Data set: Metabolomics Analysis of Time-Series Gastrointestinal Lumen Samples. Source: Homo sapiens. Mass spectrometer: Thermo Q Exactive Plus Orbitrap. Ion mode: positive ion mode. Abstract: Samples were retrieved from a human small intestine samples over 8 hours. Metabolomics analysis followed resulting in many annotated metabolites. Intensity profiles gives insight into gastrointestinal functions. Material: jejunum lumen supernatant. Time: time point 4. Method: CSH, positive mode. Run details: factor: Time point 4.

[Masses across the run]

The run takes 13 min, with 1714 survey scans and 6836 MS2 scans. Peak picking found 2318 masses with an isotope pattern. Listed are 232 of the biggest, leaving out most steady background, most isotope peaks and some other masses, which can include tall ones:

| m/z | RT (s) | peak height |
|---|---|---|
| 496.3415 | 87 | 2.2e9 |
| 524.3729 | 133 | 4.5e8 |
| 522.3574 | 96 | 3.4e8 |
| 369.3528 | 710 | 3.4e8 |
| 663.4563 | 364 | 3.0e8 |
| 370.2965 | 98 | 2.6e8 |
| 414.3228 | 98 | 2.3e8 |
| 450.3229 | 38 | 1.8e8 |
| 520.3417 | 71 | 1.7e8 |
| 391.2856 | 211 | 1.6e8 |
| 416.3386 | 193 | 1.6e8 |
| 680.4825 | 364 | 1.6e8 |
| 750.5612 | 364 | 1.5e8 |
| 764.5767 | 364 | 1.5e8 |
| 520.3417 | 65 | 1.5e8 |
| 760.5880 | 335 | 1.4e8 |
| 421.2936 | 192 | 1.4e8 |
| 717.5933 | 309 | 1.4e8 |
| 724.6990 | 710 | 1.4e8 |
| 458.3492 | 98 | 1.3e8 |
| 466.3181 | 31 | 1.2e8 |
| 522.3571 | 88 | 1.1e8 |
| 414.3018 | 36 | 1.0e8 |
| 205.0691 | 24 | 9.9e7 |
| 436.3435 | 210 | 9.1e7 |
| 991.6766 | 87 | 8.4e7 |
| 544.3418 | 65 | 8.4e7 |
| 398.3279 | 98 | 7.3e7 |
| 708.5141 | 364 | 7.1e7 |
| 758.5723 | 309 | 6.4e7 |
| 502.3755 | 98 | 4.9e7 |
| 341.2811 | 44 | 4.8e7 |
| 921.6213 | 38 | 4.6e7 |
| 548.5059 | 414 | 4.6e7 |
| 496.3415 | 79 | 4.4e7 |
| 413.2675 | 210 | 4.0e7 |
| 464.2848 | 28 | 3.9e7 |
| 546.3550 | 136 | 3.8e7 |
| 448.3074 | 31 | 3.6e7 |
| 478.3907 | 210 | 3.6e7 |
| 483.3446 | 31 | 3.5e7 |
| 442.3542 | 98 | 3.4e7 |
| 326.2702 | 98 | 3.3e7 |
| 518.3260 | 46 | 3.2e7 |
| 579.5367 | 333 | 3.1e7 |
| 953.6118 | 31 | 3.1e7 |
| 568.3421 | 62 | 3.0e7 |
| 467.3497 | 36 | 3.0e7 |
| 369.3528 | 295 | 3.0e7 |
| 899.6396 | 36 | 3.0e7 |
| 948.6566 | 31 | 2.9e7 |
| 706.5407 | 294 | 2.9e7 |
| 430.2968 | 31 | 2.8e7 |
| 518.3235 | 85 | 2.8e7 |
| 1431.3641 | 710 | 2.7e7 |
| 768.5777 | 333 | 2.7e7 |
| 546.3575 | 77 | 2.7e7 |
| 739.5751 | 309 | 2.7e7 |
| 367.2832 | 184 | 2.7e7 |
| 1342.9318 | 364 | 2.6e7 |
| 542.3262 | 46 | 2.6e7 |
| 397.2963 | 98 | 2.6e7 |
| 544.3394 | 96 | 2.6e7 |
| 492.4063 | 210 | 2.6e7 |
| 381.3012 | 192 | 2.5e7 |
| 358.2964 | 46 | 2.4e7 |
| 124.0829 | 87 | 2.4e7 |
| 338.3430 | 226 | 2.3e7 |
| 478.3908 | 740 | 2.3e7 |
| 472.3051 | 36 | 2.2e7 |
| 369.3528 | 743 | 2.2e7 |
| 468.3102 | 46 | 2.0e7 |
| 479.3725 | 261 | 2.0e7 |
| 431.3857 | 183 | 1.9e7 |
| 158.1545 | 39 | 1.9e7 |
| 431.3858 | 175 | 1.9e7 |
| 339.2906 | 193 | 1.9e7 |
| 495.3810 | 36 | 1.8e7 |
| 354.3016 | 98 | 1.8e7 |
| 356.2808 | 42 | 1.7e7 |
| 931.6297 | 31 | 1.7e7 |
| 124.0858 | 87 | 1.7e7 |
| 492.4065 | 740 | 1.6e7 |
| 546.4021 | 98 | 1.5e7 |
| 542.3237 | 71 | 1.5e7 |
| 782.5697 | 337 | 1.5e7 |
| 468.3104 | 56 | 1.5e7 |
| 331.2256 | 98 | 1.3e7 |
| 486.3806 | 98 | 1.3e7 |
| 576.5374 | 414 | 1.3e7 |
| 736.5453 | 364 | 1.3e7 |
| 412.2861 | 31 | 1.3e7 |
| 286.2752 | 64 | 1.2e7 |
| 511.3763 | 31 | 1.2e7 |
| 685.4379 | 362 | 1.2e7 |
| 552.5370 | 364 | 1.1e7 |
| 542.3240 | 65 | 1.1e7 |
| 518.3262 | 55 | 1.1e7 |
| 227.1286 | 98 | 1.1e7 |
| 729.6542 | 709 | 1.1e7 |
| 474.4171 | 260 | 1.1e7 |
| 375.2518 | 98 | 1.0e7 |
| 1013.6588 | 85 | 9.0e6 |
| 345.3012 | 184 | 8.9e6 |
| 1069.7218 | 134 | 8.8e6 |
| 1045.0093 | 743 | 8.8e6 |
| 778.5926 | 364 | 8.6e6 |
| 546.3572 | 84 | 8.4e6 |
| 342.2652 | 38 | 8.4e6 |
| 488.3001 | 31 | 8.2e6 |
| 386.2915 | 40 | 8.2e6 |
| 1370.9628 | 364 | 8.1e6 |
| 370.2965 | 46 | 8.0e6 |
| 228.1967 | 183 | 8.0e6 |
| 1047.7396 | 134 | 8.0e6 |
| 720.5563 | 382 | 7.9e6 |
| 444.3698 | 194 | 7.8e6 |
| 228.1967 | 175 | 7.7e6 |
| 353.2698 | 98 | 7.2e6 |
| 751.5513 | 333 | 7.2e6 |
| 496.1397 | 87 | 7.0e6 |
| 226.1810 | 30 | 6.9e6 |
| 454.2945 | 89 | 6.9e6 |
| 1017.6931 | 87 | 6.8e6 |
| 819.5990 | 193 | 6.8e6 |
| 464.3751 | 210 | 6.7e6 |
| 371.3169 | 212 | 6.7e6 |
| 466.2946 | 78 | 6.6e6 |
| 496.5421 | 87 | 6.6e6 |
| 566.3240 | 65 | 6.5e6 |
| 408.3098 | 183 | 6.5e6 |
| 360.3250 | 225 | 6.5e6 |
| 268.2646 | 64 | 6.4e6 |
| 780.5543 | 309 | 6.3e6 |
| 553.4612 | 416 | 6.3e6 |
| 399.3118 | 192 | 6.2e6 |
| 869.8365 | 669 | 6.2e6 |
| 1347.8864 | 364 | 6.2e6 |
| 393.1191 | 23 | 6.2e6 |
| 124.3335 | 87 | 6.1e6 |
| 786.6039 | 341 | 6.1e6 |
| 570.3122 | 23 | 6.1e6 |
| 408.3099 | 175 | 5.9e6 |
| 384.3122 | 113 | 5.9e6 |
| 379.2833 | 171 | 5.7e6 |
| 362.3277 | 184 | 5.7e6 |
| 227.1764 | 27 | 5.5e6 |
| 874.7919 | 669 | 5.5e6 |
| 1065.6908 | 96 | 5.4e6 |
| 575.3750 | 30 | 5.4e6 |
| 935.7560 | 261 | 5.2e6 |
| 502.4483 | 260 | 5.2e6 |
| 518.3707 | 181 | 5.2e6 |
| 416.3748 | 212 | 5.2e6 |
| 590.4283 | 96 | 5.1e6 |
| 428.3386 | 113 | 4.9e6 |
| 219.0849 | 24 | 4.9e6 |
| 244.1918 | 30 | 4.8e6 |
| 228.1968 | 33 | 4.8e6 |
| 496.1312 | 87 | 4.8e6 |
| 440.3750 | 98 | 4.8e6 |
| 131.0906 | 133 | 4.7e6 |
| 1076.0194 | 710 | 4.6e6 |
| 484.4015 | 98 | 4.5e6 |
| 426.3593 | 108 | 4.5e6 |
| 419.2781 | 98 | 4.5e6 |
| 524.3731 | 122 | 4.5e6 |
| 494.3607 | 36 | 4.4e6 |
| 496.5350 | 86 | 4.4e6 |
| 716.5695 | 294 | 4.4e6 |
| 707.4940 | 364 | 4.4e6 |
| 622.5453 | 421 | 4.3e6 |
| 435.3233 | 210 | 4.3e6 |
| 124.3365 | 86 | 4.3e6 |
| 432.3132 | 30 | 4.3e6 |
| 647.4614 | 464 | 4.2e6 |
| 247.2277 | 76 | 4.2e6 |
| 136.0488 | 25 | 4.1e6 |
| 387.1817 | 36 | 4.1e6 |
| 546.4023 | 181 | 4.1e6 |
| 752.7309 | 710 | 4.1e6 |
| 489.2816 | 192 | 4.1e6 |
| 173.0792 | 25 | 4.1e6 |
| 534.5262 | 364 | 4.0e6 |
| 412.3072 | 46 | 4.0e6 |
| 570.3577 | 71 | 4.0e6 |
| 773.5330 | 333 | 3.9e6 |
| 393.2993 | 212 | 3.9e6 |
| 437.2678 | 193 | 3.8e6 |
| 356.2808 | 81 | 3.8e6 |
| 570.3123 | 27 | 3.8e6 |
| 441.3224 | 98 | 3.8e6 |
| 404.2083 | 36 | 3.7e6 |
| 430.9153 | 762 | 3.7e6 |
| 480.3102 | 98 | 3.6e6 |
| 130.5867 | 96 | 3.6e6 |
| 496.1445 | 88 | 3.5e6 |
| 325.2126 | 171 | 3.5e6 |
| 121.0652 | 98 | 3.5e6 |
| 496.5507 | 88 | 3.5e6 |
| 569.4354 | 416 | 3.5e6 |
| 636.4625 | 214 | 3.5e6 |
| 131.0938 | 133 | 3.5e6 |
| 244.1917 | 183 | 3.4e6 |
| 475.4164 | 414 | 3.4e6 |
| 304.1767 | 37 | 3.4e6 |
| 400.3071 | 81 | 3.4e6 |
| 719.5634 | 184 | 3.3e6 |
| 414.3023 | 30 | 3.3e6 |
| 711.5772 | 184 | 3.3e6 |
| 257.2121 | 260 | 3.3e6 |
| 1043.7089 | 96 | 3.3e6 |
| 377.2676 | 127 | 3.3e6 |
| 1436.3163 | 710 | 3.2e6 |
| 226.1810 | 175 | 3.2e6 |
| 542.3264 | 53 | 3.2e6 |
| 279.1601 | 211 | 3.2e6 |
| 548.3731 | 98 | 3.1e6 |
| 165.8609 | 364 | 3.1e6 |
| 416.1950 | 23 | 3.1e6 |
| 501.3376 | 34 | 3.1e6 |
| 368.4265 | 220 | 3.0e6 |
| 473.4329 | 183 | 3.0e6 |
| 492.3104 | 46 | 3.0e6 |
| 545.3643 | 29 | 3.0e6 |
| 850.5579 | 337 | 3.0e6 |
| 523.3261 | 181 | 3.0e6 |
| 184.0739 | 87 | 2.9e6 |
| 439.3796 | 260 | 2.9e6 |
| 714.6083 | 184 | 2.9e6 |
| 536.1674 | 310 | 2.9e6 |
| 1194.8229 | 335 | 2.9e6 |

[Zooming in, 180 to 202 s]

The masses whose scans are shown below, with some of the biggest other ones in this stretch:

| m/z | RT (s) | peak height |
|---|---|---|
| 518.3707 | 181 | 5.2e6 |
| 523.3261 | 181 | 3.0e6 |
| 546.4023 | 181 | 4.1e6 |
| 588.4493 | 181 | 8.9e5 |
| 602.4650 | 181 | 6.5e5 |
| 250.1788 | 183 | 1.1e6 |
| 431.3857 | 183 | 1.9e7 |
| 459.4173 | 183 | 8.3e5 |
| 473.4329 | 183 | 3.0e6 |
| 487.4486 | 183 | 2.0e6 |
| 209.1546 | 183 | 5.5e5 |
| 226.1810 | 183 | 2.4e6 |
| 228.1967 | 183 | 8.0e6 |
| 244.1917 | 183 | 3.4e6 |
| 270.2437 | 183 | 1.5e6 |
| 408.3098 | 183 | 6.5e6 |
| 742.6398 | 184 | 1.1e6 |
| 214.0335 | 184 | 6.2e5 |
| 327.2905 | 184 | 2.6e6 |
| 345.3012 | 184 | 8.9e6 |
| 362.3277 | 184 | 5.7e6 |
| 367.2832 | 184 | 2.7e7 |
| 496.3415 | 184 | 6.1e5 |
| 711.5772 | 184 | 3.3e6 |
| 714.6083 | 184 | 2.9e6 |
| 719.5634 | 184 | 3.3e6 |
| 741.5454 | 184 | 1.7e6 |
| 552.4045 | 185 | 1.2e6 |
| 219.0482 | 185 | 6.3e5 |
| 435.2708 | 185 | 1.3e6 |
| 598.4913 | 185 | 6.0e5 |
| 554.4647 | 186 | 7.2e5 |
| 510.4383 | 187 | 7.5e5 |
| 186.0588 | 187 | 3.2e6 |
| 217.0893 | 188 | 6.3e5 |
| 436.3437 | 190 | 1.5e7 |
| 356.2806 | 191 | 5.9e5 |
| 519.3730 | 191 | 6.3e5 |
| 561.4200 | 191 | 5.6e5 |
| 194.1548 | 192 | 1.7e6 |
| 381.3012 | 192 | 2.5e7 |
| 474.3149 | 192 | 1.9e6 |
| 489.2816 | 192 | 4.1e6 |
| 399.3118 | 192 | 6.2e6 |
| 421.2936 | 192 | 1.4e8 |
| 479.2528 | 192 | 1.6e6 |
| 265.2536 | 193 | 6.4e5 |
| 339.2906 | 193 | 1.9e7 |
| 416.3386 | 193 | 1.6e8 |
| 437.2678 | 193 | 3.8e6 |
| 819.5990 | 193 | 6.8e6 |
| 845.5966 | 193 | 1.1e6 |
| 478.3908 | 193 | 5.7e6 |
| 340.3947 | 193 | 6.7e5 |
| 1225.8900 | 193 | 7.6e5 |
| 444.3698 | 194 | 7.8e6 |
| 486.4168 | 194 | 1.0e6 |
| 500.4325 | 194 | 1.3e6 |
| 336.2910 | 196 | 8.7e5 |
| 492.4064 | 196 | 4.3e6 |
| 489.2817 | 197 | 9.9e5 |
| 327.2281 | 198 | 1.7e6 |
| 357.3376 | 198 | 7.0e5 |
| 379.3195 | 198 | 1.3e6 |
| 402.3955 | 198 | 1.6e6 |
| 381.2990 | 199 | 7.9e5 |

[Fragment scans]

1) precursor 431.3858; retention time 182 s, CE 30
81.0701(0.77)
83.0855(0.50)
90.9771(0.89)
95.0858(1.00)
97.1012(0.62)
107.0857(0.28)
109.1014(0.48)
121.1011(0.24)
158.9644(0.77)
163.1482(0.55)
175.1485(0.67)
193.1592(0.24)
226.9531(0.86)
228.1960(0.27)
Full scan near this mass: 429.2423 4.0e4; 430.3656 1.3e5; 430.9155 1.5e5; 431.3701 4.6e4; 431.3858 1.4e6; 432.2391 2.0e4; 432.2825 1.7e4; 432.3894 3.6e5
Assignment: Small ions: 163.1482 C12H19+, 109.1014 C8H13+, 107.0857 C8H11+, 97.1012 C7H13+, 95.0858 C7H11+, 83.0855 C6H11+, 81.0701 C6H9+.

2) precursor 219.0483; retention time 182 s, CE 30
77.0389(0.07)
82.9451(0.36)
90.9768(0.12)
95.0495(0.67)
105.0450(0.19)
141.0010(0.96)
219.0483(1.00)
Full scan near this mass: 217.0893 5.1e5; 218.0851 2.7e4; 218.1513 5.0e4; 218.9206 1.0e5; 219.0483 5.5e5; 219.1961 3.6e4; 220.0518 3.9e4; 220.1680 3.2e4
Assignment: [M+H]+ of C12H10O2S, probably Diphenylsulfone, O=S(=O)(c1ccccc1)c1ccccc1. Likely class: Benzene and substituted derivatives.
Peak formulas, by exact mass:
- 219.0483 = precursor
- 141.0010 = C6H5O2S+ (piece *S(=O)(=O)c1ccccc1)
- 95.0495 = C6H7O+ loss of C6H4OS
- 77.0389 = C6H5+ phenyl
Ranked candidates for C12H10O2S [M+H]+:
- Diphenylsulfone, O=S(=O)(c1ccccc1)c1ccccc1 (87%)
- not listed (13%)

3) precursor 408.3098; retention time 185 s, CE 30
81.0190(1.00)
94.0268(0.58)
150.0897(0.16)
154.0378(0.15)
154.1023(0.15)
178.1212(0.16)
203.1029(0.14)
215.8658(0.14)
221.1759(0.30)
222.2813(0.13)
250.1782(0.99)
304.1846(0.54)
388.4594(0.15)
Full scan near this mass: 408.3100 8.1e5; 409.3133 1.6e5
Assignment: Candidate ion formulas, none certain: C22H43NNaO4+ 0.12.

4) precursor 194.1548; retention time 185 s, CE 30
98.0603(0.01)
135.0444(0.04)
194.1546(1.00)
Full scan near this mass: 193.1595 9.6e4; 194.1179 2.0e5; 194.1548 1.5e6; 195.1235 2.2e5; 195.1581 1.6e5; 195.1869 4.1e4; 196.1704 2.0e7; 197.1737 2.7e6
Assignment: The ion is C12H20NO+. Possibly formed in the source.

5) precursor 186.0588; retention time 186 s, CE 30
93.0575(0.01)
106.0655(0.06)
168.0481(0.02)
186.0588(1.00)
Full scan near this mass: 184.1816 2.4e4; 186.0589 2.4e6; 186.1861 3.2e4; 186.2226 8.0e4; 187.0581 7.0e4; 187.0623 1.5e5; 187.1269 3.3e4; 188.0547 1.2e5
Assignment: Ion formula probably C8H12NO2S+. This spectrum alone may not be enough to confirm it.
Peak formulas, by exact mass:
- 186.0588 = precursor
- 168.0481 = C8H10NOS+ loss of H2O
- 106.0655 = C7H8N+ loss of CH4O2S
- 93.0575 = C6H7N+•

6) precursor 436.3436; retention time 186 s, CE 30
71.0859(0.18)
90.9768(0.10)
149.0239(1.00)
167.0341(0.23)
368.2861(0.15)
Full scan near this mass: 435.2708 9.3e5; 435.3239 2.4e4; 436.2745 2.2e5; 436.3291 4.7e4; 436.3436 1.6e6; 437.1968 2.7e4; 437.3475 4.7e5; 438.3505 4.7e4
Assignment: Ion C26H46NO4+, likely [M+NH4]+ of C26H42O4; structure open. Likely class: Benzene and substituted derivatives.
Peak formulas, by exact mass:
- 167.0341 = C8H7O4+
- 149.0239 = C8H5O3+
- 71.0859 = C5H11+
Ranked candidates for C26H42O4 [M+NH4]+:
- Dinonyl phthalate, CCCCCCCCCOC(=O)c1ccccc1C(=O)OCCCCCCCCC (11%)
- Octyl decyl phthalate, CCCCCCCCCCOC(=O)c1ccccc1C(=O)OCCCCCCCC (5%)
- 1-O-heptyl 2-O-undecyl benzene-1,2-dicarboxylate, CCCCCCCCCCCOC(=O)c1ccccc1C(=O)OCCCCCCC (4%)
- bis(2-ethylheptyl) benzene-1,2-dicarboxylate, CCCCCC(CC)COC(=O)c1ccccc1C(=O)OCC(CC)CCCCC (3%)
- not listed (77%)

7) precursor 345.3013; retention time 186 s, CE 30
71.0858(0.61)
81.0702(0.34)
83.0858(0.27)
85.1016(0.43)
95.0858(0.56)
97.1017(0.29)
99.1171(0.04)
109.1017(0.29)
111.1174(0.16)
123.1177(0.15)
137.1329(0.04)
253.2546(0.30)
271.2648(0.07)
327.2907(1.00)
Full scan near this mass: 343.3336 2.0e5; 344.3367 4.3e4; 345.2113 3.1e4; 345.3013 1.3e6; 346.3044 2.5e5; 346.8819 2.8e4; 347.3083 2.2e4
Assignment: Probably MG 17:0, C20H40O4, as [M+H]+.
Peak formulas, by exact mass:
- 327.2907 = C20H39O3+ loss of H2O
- 271.2648 = C17H35O2+ loss of C3H6O2
- 137.1329 = C10H17+
- 123.1177 = C9H15+
- 111.1174 = C8H15+
- 109.1017 = C8H13+
- 99.1171 = C7H15+
- 97.1017 = C7H13+
- 95.0858 = C7H11+
- 85.1016 = C6H13+
- 83.0858 = C6H11+
- 81.0702 = C6H9+
- 71.0858 = C5H11+

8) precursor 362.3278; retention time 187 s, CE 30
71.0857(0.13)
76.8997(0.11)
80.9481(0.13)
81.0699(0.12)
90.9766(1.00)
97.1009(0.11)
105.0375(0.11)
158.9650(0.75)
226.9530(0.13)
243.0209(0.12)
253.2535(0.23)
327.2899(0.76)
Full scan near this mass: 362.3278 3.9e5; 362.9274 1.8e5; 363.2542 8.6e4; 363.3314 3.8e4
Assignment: Appears at about the same time as scan 7, and the two masses fit one molecule, C20H40O4, as [M+H]+ there and [M+NH4]+ here. So this ion is probably C20H44NO4+.

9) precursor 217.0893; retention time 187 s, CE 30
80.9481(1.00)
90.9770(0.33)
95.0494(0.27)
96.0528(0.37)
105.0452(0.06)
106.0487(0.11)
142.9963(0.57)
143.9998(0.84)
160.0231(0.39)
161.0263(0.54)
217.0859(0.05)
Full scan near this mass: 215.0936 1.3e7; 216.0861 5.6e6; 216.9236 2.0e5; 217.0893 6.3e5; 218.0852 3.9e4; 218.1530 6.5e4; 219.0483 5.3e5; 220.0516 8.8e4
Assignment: Mass differences fit C4H8 to 161.0263. Small ions: 95.0494 C6H7O+.

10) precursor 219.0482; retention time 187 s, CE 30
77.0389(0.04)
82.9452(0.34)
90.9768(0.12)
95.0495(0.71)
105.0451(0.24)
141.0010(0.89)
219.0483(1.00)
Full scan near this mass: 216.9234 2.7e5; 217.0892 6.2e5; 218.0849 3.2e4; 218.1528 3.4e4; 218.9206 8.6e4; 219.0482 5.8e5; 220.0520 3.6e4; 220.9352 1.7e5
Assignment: [M+H]+ of C12H10O2S, probably Diphenylsulfone, O=S(=O)(c1ccccc1)c1ccccc1.
Peak formulas, by exact mass:
- 219.0483 = precursor
- 141.0010 = C6H5O2S+ (piece *S(=O)(=O)c1ccccc1)
- 95.0495 = C6H7O+ loss of C6H4OS
- 77.0389 = C6H5+ phenyl
Ranked candidates for C12H10O2S [M+H]+:
- Diphenylsulfone, O=S(=O)(c1ccccc1)c1ccccc1 (87%)
- not listed (13%)

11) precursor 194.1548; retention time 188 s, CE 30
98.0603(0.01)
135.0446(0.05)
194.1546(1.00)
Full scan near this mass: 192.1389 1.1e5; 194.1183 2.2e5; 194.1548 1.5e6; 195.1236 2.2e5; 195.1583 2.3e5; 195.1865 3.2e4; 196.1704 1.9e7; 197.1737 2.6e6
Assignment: The ion is C12H20NO+. Possibly formed in the source.

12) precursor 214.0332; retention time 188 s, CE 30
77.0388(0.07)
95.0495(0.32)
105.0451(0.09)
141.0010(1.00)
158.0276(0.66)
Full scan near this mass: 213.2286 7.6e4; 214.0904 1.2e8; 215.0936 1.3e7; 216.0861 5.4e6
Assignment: No confident match or formula. The spectrum may be mixed.

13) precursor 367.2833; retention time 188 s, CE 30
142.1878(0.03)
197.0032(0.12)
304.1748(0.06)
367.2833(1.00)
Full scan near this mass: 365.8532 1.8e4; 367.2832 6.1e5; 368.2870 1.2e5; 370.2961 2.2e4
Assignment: Appears at about the same time as scan 7, and the two masses fit one molecule, C20H40O4, as [M+H]+ there and [M+Na]+ here. The ion is then C20H40NaO4+.

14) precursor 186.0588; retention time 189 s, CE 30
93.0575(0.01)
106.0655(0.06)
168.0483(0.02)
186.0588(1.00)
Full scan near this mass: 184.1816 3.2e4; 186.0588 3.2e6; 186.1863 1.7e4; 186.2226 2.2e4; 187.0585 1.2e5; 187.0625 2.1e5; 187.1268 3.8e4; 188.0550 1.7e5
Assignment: Ion formula probably C8H12NO2S+. This spectrum alone may not be enough to confirm it.
Peak formulas, by exact mass:
- 186.0588 = precursor
- 168.0483 = C8H10NOS+ loss of H2O
- 106.0655 = C7H8N+ loss of CH4O2S
- 93.0575 = C6H7N+•

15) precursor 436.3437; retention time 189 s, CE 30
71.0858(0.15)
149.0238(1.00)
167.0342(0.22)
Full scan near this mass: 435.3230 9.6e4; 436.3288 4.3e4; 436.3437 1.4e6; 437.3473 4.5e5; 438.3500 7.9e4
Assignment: Ion C26H46NO4+, likely [M+NH4]+ of C26H42O4; structure open.
Peak formulas, by exact mass:
- 167.0342 = C8H7O4+
- 149.0238 = C8H5O3+
- 71.0858 = C5H11+
Ranked candidates for C26H42O4 [M+NH4]+:
- Dinonyl phthalate, CCCCCCCCCOC(=O)c1ccccc1C(=O)OCCCCCCCCC (11%)
- Octyl decyl phthalate, CCCCCCCCCCOC(=O)c1ccccc1C(=O)OCCCCCCCC (5%)
- 1-O-heptyl 2-O-undecyl benzene-1,2-dicarboxylate, CCCCCCCCCCCOC(=O)c1ccccc1C(=O)OCCCCCCC (4%)
- bis(2-ethylheptyl) benzene-1,2-dicarboxylate, CCCCCC(CC)COC(=O)c1ccccc1C(=O)OCC(CC)CCCCC (3%)
- not listed (77%)

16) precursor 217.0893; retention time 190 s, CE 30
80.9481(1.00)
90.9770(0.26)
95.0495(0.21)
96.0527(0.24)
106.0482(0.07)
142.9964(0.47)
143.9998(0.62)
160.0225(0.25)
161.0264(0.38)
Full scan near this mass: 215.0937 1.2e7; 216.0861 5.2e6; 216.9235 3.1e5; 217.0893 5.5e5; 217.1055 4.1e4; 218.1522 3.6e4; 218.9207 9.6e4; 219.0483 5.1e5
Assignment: Mass differences fit C4H8 to 161.0264. Small ions: 95.0495 C6H7O+.

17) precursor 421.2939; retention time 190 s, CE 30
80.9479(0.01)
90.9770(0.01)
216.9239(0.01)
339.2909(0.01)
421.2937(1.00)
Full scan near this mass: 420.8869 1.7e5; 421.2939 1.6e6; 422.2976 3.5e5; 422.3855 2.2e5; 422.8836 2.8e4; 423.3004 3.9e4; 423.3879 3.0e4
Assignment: Ion formula probably C23H42NaO5+. This scan alone may not settle the call.

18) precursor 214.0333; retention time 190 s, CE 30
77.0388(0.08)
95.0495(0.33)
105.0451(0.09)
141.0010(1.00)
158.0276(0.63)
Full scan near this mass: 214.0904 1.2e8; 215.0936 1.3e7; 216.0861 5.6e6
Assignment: Unknown. The spectrum may be mixed.

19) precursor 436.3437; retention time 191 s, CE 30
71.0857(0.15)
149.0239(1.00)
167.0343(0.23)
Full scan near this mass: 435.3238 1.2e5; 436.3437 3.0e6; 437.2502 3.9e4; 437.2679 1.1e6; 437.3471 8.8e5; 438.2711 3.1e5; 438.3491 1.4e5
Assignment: Ion C26H46NO4+, likely [M+NH4]+ of C26H42O4; structure open.
Peak formulas, by exact mass:
- 167.0343 = C8H7O4+
- 149.0239 = C8H5O3+
- 71.0857 = C5H11+
Ranked candidates for C26H42O4 [M+NH4]+:
- Dinonyl phthalate, CCCCCCCCCOC(=O)c1ccccc1C(=O)OCCCCCCCCC (11%)
- Octyl decyl phthalate, CCCCCCCCCCOC(=O)c1ccccc1C(=O)OCCCCCCCC (5%)
- 1-O-heptyl 2-O-undecyl benzene-1,2-dicarboxylate, CCCCCCCCCCCOC(=O)c1ccccc1C(=O)OCCCCCCC (4%)
- bis(2-ethylheptyl) benzene-1,2-dicarboxylate, CCCCCC(CC)COC(=O)c1ccccc1C(=O)OCC(CC)CCCCC (3%)
- not listed (77%)

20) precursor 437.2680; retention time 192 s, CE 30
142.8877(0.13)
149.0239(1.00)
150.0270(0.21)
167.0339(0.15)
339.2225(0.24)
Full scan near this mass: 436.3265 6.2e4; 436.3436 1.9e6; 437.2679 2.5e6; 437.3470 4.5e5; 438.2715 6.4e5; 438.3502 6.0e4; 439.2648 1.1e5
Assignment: Appears at about the same time as scan 17, and the two masses fit one molecule, C23H42O5, as [M+Na]+ there and [M+K]+ here. The ion is then C23H42KO5+.

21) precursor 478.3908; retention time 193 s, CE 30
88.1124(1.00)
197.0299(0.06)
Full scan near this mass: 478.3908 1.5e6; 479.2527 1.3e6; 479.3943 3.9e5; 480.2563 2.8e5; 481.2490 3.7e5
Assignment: Ion formula probably C29H52NO4+.
Peak formulas, by exact mass:
- 88.1124 = C5H14N+

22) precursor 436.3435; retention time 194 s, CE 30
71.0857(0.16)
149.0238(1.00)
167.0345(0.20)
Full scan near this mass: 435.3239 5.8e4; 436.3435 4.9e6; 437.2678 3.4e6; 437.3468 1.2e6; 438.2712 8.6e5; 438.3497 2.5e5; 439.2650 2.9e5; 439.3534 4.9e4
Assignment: Ion C26H46NO4+, likely [M+NH4]+ of C26H42O4; structure open.
Peak formulas, by exact mass:
- 167.0345 = C8H7O4+
- 149.0238 = C8H5O3+
- 71.0857 = C5H11+
Ranked candidates for C26H42O4 [M+NH4]+:
- Dinonyl phthalate, CCCCCCCCCOC(=O)c1ccccc1C(=O)OCCCCCCCCC (11%)
- Octyl decyl phthalate, CCCCCCCCCCOC(=O)c1ccccc1C(=O)OCCCCCCCC (5%)
- 1-O-heptyl 2-O-undecyl benzene-1,2-dicarboxylate, CCCCCCCCCCCOC(=O)c1ccccc1C(=O)OCCCCCCC (4%)
- bis(2-ethylheptyl) benzene-1,2-dicarboxylate, CCCCCC(CC)COC(=O)c1ccccc1C(=O)OCC(CC)CCCCC (3%)
- not listed (77%)

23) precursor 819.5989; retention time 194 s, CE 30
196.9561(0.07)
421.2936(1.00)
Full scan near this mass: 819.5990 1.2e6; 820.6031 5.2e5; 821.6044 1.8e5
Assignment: Appears at about the same time as scan 17, and the two masses fit one molecule, C23H42O5, as [M+Na]+ there and [2M+Na]+ here. The ion is then C46H84NaO10+.
Peak formulas, by exact mass:
- 421.2936 = C23H42NaO5+

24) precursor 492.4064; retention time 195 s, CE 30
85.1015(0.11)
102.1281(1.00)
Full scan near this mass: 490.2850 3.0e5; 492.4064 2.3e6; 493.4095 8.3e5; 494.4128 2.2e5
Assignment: Ion formula probably C30H54NO4+.
Peak formulas, by exact mass:
- 102.1281 = C6H16N+
- 85.1015 = C6H13+

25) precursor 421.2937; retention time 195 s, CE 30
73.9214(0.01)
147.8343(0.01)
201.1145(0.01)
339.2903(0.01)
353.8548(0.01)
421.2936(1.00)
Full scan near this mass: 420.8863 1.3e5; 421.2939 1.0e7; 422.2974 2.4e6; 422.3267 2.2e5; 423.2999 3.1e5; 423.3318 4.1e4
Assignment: The ion is C23H42NaO5+. This ion alone may not settle the call.

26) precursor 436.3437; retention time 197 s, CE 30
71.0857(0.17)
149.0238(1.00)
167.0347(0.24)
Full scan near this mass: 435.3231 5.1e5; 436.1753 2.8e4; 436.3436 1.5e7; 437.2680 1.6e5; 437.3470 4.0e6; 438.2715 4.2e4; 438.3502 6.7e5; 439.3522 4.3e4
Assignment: Ion C26H46NO4+, likely [M+NH4]+ of C26H42O4; structure open.
Peak formulas, by exact mass:
- 167.0347 = C8H7O4+
- 149.0238 = C8H5O3+
- 71.0857 = C5H11+
Ranked candidates for C26H42O4 [M+NH4]+:
- Dinonyl phthalate, CCCCCCCCCOC(=O)c1ccccc1C(=O)OCCCCCCCCC (11%)
- Octyl decyl phthalate, CCCCCCCCCCOC(=O)c1ccccc1C(=O)OCCCCCCCC (5%)
- 1-O-heptyl 2-O-undecyl benzene-1,2-dicarboxylate, CCCCCCCCCCCOC(=O)c1ccccc1C(=O)OCCCCCCC (4%)
- bis(2-ethylheptyl) benzene-1,2-dicarboxylate, CCCCCC(CC)COC(=O)c1ccccc1C(=O)OCC(CC)CCCCC (3%)
- not listed (77%)

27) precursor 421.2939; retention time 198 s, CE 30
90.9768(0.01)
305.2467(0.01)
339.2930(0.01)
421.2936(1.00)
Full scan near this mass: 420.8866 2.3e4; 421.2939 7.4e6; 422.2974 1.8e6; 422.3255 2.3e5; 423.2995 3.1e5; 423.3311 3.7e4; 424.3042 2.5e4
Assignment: Ion formula probably C23H42NaO5+. This scan alone may not settle the call.

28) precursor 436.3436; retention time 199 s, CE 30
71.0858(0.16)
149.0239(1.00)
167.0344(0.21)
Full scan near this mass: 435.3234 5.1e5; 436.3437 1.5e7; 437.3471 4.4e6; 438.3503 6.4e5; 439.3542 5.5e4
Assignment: Ion C26H46NO4+, likely [M+NH4]+ of C26H42O4; structure open.
Peak formulas, by exact mass:
- 167.0344 = C8H7O4+
- 149.0239 = C8H5O3+
- 71.0858 = C5H11+
Ranked candidates for C26H42O4 [M+NH4]+:
- Dinonyl phthalate, CCCCCCCCCOC(=O)c1ccccc1C(=O)OCCCCCCCCC (11%)
- Octyl decyl phthalate, CCCCCCCCCCOC(=O)c1ccccc1C(=O)OCCCCCCCC (5%)
- 1-O-heptyl 2-O-undecyl benzene-1,2-dicarboxylate, CCCCCCCCCCCOC(=O)c1ccccc1C(=O)OCCCCCCC (4%)
- bis(2-ethylheptyl) benzene-1,2-dicarboxylate, CCCCCC(CC)COC(=O)c1ccccc1C(=O)OCC(CC)CCCCC (3%)
- not listed (77%)

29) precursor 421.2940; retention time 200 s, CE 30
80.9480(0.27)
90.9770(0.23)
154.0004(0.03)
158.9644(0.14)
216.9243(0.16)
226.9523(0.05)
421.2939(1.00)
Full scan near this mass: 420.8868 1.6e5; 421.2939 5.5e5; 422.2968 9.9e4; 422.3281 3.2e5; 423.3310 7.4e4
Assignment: Ion formula probably C23H42NaO5+. This scan alone may not settle the call.

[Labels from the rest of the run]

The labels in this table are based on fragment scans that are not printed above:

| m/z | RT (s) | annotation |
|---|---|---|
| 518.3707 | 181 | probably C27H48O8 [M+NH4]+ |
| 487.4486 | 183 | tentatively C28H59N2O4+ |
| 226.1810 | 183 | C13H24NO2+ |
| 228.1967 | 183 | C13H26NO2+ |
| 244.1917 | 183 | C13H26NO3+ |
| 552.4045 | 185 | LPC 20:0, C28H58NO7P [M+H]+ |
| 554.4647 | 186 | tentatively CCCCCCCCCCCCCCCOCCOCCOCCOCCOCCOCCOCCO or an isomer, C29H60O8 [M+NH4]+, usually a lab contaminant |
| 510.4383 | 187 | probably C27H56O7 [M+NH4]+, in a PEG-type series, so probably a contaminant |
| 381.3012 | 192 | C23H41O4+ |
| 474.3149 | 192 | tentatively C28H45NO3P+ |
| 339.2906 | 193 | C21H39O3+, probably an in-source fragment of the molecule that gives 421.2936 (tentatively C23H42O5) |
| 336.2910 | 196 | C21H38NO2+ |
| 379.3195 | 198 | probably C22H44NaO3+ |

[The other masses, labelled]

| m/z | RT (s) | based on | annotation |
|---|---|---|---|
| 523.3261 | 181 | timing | probably [M+Na]+ of the molecule that gives 518.3707 (C27H48O8) |
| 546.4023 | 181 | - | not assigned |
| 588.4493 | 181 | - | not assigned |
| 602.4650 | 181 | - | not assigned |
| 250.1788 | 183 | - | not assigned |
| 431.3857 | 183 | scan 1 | not assigned |
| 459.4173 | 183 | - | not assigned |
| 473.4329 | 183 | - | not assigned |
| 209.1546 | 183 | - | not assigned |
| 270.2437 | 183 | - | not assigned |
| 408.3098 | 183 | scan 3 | not assigned |
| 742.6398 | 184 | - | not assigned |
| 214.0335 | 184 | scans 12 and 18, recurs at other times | not assigned (perhaps background, or a peak's tail) |
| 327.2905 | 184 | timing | probably [M+H-H2O]+ of the molecule that gives 345.3012 (likely MG 17:0) |
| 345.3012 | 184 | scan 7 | likely MG 17:0, C20H40O4 [M+H]+ |
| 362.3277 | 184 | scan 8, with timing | probably [M+NH4]+ of the molecule that gives 345.3012 (likely MG 17:0) |
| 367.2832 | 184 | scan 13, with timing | probably [M+Na]+ of the molecule that gives 345.3012 (likely MG 17:0) |
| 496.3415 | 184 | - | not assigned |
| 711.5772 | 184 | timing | probably [2M+Na]+ of the molecule that gives 345.3012 (likely MG 17:0) |
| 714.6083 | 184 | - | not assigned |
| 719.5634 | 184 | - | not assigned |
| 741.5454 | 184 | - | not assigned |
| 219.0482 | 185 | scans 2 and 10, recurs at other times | likely Diphenylsulfone, C12H10O2S [M+H]+, usually a lab contaminant (perhaps background, or a peak's tail) |
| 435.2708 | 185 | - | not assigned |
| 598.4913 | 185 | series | probably a PEG-type polymer or detergent, in a series with steps of C2H4O |
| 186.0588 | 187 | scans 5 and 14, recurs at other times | tentatively C8H12NO2S+ (perhaps background, or a peak's tail) |
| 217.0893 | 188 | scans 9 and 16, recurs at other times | not assigned (perhaps background, or a peak's tail) |
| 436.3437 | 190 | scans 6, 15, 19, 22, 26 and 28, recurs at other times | probably C26H42O4 [M+NH4]+ (perhaps background, or a peak's tail) |
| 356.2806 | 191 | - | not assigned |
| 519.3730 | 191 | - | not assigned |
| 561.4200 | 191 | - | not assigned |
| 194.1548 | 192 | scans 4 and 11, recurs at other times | probably C12H20NO+ (perhaps background, or a peak's tail) |
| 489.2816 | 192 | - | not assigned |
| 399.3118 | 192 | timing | probably [M+H]+ of the molecule that gives 421.2936 (tentatively C23H42O5) |
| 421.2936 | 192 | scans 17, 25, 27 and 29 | tentatively C23H42NaO5+, which with 399.3118, 416.3386, 437.2678, 819.5990 and 339.2906 fits [M+Na]+ of C23H42O5 |
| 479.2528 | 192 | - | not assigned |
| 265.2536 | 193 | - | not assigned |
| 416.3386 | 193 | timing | probably [M+NH4]+ of the molecule that gives 421.2936 (tentatively C23H42O5) |
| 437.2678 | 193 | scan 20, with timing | probably [M+K]+ of the molecule that gives 421.2936 (tentatively C23H42O5) |
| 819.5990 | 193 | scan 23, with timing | probably [2M+Na]+ of the molecule that gives 421.2936 (tentatively C23H42O5) |
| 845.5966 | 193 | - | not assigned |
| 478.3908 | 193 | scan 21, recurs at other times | tentatively C29H52NO4+ (perhaps background, or a peak's tail) |
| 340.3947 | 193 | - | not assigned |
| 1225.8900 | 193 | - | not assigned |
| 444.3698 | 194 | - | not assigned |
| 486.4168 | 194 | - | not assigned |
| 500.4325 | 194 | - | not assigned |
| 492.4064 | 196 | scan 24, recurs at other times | tentatively C30H54NO4+ (perhaps background, or a peak's tail) |
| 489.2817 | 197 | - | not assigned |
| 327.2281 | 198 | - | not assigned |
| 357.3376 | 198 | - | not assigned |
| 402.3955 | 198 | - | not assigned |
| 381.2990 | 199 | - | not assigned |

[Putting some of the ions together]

- At 181 s, 2 masses probably come from one molecule, C27H48O8: 518.3707 [M+NH4]+ and 523.3261 [M+Na]+.
- At 184 s, 5 masses probably come from one molecule, likely MG 17:0 (C20H40O4): 345.3012 [M+H]+, 367.2832 [M+Na]+, 362.3277 [M+NH4]+, 327.2905 [M+H-H2O]+ and 711.5772 [2M+Na]+.
- At 192 s, 6 masses probably come from one molecule, C23H42O5: 421.2936 [M+Na]+, 399.3118 [M+H]+, 416.3386 [M+NH4]+, 437.2678 [M+K]+, 819.5990 [2M+Na]+ and 339.2906 fragment.